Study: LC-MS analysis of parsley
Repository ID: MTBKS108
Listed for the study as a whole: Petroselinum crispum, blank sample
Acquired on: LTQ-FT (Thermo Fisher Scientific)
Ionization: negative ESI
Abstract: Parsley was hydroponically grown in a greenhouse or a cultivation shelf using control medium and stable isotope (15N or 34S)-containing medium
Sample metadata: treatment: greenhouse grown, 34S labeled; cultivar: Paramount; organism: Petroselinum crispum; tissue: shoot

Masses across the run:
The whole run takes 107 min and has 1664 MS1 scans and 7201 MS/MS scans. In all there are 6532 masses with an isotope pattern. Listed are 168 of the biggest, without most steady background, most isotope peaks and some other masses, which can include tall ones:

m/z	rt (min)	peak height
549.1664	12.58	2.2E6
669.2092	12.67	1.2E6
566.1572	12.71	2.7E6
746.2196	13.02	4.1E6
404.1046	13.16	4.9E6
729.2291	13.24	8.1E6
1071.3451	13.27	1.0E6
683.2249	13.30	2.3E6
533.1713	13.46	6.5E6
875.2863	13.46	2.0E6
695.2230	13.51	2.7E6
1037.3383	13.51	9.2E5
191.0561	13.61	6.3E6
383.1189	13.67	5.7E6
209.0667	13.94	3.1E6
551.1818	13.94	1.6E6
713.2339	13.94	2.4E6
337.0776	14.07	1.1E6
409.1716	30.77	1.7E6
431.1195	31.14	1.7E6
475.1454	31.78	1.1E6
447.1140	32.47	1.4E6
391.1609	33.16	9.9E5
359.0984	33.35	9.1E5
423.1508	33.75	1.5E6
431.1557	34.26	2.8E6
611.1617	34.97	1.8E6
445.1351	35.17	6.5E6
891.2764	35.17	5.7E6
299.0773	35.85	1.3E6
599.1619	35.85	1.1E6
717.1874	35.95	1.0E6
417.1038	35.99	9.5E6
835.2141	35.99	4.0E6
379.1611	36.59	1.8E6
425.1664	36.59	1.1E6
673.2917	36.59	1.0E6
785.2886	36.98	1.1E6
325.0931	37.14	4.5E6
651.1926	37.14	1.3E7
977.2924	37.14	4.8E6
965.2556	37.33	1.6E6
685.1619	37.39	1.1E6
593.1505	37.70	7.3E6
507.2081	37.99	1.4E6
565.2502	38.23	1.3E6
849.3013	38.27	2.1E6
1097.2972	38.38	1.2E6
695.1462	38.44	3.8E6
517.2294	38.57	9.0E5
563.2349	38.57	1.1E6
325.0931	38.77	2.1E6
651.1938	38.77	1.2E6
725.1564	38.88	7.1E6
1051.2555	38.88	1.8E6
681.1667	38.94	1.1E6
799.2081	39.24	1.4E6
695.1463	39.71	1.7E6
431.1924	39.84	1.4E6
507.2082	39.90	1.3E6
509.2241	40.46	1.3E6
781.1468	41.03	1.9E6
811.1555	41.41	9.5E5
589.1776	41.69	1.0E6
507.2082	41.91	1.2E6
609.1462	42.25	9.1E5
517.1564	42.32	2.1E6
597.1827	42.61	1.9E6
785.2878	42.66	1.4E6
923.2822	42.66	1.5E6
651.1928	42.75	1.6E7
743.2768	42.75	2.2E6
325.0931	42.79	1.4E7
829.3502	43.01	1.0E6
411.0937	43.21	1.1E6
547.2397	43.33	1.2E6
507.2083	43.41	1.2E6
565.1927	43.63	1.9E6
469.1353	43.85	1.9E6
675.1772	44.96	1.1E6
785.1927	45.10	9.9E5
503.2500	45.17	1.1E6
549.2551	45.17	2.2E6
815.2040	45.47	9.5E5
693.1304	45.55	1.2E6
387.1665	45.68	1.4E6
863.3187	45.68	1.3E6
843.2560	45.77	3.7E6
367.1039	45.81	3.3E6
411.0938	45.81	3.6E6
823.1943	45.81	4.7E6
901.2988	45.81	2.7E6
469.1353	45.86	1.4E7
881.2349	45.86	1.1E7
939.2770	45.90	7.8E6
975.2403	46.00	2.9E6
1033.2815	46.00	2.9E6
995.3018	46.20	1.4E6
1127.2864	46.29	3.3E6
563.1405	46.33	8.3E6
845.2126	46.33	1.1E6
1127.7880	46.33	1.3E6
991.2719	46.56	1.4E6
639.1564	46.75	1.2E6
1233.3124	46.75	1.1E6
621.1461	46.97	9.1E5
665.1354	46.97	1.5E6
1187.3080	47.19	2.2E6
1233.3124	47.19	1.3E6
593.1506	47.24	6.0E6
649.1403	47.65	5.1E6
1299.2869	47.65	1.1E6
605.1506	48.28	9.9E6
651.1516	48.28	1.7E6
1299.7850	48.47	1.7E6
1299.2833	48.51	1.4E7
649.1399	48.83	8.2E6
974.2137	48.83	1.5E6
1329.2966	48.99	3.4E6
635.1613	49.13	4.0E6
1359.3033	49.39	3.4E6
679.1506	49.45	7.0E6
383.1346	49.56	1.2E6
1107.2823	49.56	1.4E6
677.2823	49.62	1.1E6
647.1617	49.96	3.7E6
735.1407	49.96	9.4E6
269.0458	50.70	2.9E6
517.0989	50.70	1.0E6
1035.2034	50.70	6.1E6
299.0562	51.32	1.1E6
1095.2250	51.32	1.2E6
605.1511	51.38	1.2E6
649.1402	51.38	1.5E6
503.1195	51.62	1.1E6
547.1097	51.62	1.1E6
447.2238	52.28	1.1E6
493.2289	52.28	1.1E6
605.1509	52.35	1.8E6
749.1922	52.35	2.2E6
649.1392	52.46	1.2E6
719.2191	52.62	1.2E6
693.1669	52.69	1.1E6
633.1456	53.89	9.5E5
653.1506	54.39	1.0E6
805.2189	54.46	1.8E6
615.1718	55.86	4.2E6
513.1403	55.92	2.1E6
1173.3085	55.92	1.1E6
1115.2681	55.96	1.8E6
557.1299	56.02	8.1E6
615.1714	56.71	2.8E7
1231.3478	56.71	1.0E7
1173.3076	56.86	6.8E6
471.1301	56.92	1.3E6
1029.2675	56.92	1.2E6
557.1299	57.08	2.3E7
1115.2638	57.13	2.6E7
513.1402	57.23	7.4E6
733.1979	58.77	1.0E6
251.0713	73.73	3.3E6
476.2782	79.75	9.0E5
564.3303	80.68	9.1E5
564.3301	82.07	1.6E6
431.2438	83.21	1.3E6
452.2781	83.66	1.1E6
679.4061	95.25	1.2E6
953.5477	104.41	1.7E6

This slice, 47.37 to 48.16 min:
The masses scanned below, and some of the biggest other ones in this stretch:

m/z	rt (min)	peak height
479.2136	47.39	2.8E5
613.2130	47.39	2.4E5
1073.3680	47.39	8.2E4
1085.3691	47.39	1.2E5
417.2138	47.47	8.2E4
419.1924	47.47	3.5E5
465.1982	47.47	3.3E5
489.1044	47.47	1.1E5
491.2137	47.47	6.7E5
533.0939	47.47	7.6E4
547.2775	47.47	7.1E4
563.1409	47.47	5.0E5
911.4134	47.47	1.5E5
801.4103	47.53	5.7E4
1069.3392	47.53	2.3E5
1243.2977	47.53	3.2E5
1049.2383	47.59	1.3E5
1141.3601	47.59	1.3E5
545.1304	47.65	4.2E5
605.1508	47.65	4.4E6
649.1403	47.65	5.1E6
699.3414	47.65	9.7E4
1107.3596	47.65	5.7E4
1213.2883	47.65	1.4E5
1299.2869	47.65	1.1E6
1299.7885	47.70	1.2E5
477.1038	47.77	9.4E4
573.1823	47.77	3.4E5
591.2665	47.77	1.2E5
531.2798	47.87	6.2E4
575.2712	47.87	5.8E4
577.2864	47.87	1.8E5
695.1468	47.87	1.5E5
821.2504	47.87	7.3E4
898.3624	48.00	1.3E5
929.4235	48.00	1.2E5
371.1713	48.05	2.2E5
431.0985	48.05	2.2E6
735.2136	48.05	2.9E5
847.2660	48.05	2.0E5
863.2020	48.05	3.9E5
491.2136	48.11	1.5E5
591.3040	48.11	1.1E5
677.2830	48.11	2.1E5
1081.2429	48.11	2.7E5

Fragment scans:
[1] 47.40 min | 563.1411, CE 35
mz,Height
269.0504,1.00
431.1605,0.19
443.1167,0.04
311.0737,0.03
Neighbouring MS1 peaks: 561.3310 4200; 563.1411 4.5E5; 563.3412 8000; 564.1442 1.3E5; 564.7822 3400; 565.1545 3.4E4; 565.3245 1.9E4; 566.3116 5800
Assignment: Tentatively lucidin 3-O-beta-primveroside, O=C1c2ccccc2C(=O)c2c1cc(OC1OC(COC3OCC(O)C(O)C3O)C(O)C(O)C1O)c(CO)c2O or a related isomer (C26H28O14, [M-H]-).
Annotated peaks:
- 269.0504 C8H13O10-

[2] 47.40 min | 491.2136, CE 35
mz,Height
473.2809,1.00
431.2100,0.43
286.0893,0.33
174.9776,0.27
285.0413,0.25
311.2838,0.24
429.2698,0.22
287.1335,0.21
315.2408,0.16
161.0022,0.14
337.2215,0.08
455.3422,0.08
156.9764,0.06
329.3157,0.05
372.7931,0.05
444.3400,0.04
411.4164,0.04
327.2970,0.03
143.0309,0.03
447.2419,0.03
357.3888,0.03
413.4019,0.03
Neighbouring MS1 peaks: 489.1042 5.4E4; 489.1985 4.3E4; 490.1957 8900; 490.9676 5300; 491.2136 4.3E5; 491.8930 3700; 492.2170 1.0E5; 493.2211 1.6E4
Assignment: Tentative composition C22H35O12-. This scan alone may not settle the call. Some main peaks are unassigned, so the spectrum may be mixed.

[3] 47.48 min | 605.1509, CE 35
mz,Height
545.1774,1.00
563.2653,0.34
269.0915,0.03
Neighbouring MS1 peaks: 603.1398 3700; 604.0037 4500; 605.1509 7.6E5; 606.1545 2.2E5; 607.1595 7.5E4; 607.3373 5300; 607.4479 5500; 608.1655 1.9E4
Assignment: Tentative composition C28H29O15-. This scan alone may not settle the call. Some main peaks are unassigned, so the spectrum may be mixed.

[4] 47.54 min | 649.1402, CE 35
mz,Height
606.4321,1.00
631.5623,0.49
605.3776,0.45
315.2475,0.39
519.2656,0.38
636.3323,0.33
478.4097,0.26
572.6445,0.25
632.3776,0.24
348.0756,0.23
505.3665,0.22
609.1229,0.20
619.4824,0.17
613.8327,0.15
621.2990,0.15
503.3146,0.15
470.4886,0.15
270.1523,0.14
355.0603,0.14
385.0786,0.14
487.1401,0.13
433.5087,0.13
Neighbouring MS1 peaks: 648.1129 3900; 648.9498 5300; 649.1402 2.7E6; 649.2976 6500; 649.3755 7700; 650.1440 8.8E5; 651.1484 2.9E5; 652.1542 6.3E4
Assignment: Tentative composition C29H29O17-. Some main peaks are unassigned, so the spectrum may be mixed.

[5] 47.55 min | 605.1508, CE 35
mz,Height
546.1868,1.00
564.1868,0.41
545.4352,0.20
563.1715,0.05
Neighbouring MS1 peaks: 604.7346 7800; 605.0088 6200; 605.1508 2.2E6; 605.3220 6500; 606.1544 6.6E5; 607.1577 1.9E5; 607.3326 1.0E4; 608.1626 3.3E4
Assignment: Tentative composition C28H29O15-. This scan alone may not settle the call. Some main peaks are unassigned, so the spectrum may be mixed.

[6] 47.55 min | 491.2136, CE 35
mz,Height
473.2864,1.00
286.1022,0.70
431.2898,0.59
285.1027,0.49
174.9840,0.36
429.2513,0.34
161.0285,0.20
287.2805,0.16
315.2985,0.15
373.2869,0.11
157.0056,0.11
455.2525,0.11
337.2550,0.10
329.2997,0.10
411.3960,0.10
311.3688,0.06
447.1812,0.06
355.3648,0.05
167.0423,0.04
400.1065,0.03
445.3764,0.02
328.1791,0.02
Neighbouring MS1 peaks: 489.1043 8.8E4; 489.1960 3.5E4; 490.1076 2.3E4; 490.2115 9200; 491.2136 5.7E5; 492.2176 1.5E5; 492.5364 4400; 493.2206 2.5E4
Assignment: Tentative composition C22H35O12-. This scan alone may not settle the call. Some main peaks are unassigned, so the spectrum may be mixed.

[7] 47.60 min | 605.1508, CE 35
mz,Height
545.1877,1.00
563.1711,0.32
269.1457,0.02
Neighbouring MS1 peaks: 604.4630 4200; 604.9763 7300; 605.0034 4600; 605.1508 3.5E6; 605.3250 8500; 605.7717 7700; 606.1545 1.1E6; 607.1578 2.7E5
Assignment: Tentative composition C28H29O15-. This scan alone may not settle the call. Some main peaks are unassigned, so the spectrum may be mixed.

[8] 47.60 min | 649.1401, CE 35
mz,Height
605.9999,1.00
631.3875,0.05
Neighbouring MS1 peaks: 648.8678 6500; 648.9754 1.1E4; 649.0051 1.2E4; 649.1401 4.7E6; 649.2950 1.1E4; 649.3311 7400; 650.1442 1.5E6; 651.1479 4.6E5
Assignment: Tentative composition C29H29O17-. This ion alone may not settle the call. Some main peaks are unassigned, so the spectrum may be mixed.

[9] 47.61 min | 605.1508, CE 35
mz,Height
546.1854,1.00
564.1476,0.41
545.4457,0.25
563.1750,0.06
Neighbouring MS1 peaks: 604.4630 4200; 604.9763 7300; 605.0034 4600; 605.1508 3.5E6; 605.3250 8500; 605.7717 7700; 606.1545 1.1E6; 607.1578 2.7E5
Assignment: Tentative composition C28H29O15-. This scan alone may not settle the call. Some main peaks are unassigned, so the spectrum may be mixed.

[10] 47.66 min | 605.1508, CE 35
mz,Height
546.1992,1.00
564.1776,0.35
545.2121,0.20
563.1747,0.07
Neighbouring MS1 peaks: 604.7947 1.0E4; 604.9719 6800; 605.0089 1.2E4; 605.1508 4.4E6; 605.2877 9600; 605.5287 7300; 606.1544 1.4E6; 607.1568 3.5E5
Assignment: Tentative composition C28H29O15-. This scan alone may not settle the call. Some main peaks are unassigned, so the spectrum may be mixed.

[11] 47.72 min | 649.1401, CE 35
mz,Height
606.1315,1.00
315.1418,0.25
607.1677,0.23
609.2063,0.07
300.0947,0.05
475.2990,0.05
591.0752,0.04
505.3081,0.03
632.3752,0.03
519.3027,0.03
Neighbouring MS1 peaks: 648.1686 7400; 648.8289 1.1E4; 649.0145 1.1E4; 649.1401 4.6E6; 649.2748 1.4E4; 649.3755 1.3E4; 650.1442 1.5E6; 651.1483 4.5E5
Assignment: Tentative composition C29H29O17-. This ion alone may not settle the call. Some main peaks are unassigned, so the spectrum may be mixed.

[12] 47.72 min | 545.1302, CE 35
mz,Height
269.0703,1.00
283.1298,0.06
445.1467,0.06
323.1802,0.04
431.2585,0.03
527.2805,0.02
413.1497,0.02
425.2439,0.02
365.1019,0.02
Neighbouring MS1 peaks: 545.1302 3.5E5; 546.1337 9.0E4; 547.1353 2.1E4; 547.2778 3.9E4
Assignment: Tentative composition C26H25O13-. This ion alone may not settle the call. Some main peaks are unassigned, so the spectrum may be mixed.

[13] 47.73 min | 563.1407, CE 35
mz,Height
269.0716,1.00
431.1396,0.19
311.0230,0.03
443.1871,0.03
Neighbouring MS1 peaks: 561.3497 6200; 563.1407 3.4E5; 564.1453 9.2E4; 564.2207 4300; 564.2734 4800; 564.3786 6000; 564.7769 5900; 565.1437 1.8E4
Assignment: Tentative composition C26H27O14-. This ion alone may not settle the call. Some main peaks are unassigned, so the spectrum may be mixed.

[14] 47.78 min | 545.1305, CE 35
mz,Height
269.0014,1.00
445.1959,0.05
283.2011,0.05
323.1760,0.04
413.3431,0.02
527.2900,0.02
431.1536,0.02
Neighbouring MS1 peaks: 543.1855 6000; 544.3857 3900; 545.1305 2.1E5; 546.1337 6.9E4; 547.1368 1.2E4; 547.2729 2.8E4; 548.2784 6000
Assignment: Tentative composition C26H25O13-. This ion alone may not settle the call. Some main peaks are unassigned, so the spectrum may be mixed.

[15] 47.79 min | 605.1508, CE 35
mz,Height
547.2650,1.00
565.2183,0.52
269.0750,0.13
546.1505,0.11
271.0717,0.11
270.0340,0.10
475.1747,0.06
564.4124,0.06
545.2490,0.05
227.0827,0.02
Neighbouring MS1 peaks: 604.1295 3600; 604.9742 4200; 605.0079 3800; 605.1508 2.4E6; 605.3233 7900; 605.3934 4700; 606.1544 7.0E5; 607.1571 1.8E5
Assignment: Tentative composition C28H29O15-. This scan alone may not settle the call. Some main peaks are unassigned, so the spectrum may be mixed.

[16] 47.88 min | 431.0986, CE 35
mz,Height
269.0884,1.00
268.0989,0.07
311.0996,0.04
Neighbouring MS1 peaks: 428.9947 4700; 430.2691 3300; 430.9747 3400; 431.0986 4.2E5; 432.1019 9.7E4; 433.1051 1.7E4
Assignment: The ion is C21H19O10-. This scan alone may not settle the call.

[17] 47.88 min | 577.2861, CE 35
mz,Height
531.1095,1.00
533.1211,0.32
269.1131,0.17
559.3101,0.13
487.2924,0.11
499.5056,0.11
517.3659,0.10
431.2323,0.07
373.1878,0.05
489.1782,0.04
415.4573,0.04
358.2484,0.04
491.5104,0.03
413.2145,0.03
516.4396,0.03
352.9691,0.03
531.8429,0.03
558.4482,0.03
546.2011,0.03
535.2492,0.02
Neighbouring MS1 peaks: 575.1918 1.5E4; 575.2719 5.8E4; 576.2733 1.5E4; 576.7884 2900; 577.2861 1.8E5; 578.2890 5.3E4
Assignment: Tentative composition C27H45O13-. Some main peaks are unassigned, so the spectrum may be mixed.

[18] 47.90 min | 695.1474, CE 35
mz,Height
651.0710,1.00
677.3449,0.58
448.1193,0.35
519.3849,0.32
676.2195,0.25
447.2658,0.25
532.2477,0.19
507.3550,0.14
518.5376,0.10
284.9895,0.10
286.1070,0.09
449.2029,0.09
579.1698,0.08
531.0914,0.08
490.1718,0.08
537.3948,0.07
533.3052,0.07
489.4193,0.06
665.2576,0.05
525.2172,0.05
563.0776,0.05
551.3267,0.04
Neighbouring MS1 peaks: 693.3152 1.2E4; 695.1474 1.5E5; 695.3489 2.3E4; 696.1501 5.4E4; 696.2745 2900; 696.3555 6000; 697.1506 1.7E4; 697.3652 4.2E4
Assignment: Tentative composition C30H31O19-. This scan alone may not settle the call. Some main peaks are unassigned, so the spectrum may be mixed.

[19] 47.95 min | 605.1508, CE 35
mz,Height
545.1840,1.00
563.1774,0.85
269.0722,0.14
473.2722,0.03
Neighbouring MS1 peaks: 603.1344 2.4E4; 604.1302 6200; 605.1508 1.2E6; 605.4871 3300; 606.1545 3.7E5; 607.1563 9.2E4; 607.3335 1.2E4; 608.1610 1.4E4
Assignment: Tentative composition C28H29O15-. This scan alone may not settle the call. Some main peaks are unassigned, so the spectrum may be mixed.

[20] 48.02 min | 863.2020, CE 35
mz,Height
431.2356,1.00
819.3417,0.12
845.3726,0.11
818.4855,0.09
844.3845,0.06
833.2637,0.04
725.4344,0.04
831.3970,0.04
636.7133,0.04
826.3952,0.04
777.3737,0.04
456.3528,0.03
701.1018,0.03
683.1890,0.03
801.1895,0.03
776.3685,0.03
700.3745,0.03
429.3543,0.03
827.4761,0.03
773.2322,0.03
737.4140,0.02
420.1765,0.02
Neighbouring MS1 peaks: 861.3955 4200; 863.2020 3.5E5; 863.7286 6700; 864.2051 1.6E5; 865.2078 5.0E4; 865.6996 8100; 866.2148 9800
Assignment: Tentative composition C42H39O20-. This scan alone may not settle the call.

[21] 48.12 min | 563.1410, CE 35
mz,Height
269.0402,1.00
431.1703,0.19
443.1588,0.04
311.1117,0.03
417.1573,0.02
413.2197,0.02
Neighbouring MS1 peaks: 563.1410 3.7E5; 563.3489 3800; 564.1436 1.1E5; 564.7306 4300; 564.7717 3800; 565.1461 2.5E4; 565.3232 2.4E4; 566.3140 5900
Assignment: Ion C26H27O14-, likely [M-H]- of C26H28O14; structure open. This scan alone may not settle the call.
Annotated peaks:
- 431.1703 C23H27O8-
Candidates for C26H28O14 [M-H]-, with the chance of each:
- Apiin, O=c1cc(-c2ccc(O)cc2)oc2cc(OC3OC(CO)C(O)C(O)C3OC3OCC(O)(CO)C3O)cc(O)c12, p=23%
- O=c1cc(-c2ccc(O)cc2)oc2cc(OC3OC(CO)C(OC4OCC(O)(CO)C4O)C(O)C3O)cc(O)c12, p=5%
- O=c1cc(-c2ccc(OC3OC(CO)C(OC4OC(CO)C(O)C4O)C(O)C3O)cc2)oc2cc(O)cc(O)c12, p=4%
- O=c1cc(OC2OC(CO)C(O)C(O)C2OC2OCC(O)(CO)C2O)cc2oc(-c3ccc(O)cc3)cc(O)c1-2, p=4%
- O=c1cc(-c2ccc(O)cc2)oc2cc(OC3OC(CO)C(O)C(O)C3OC3OCC(O)C(O)C3O)cc(O)c12, p=3%
- something else, p=61%

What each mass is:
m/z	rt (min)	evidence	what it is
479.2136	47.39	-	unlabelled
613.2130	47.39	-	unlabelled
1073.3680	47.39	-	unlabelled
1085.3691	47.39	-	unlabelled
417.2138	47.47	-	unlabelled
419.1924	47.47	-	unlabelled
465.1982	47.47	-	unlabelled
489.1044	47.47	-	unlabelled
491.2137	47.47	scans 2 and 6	tentatively C22H35O12- (the spectrum may be mixed)
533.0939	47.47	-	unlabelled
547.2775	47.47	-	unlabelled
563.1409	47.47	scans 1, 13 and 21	tentatively lucidin 3-O-beta-primveroside or an isomer, C26H28O14 [M-H]-
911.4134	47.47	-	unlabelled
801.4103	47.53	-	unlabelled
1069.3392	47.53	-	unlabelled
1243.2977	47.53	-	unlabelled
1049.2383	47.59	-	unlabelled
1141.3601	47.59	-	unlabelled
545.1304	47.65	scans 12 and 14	tentatively C26H25O13- (the spectrum may be mixed)
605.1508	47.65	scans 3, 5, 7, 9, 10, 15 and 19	tentatively C28H29O15- (the spectrum may be mixed)
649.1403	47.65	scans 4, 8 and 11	tentatively C29H29O17- (the spectrum may be mixed)
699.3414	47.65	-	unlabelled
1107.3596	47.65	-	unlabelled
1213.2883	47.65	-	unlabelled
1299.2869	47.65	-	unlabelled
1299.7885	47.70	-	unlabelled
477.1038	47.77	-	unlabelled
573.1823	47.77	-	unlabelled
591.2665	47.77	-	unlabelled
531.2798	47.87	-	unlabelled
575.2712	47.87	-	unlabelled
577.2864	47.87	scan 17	tentatively C27H45O13- (the spectrum may be mixed)
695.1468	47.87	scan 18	tentatively C30H31O19- (the spectrum may be mixed)
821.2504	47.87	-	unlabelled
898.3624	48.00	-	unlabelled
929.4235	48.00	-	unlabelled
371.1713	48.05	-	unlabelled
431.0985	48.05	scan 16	probably C21H19O10-
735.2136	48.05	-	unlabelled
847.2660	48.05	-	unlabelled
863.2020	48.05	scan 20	tentatively C42H39O20-
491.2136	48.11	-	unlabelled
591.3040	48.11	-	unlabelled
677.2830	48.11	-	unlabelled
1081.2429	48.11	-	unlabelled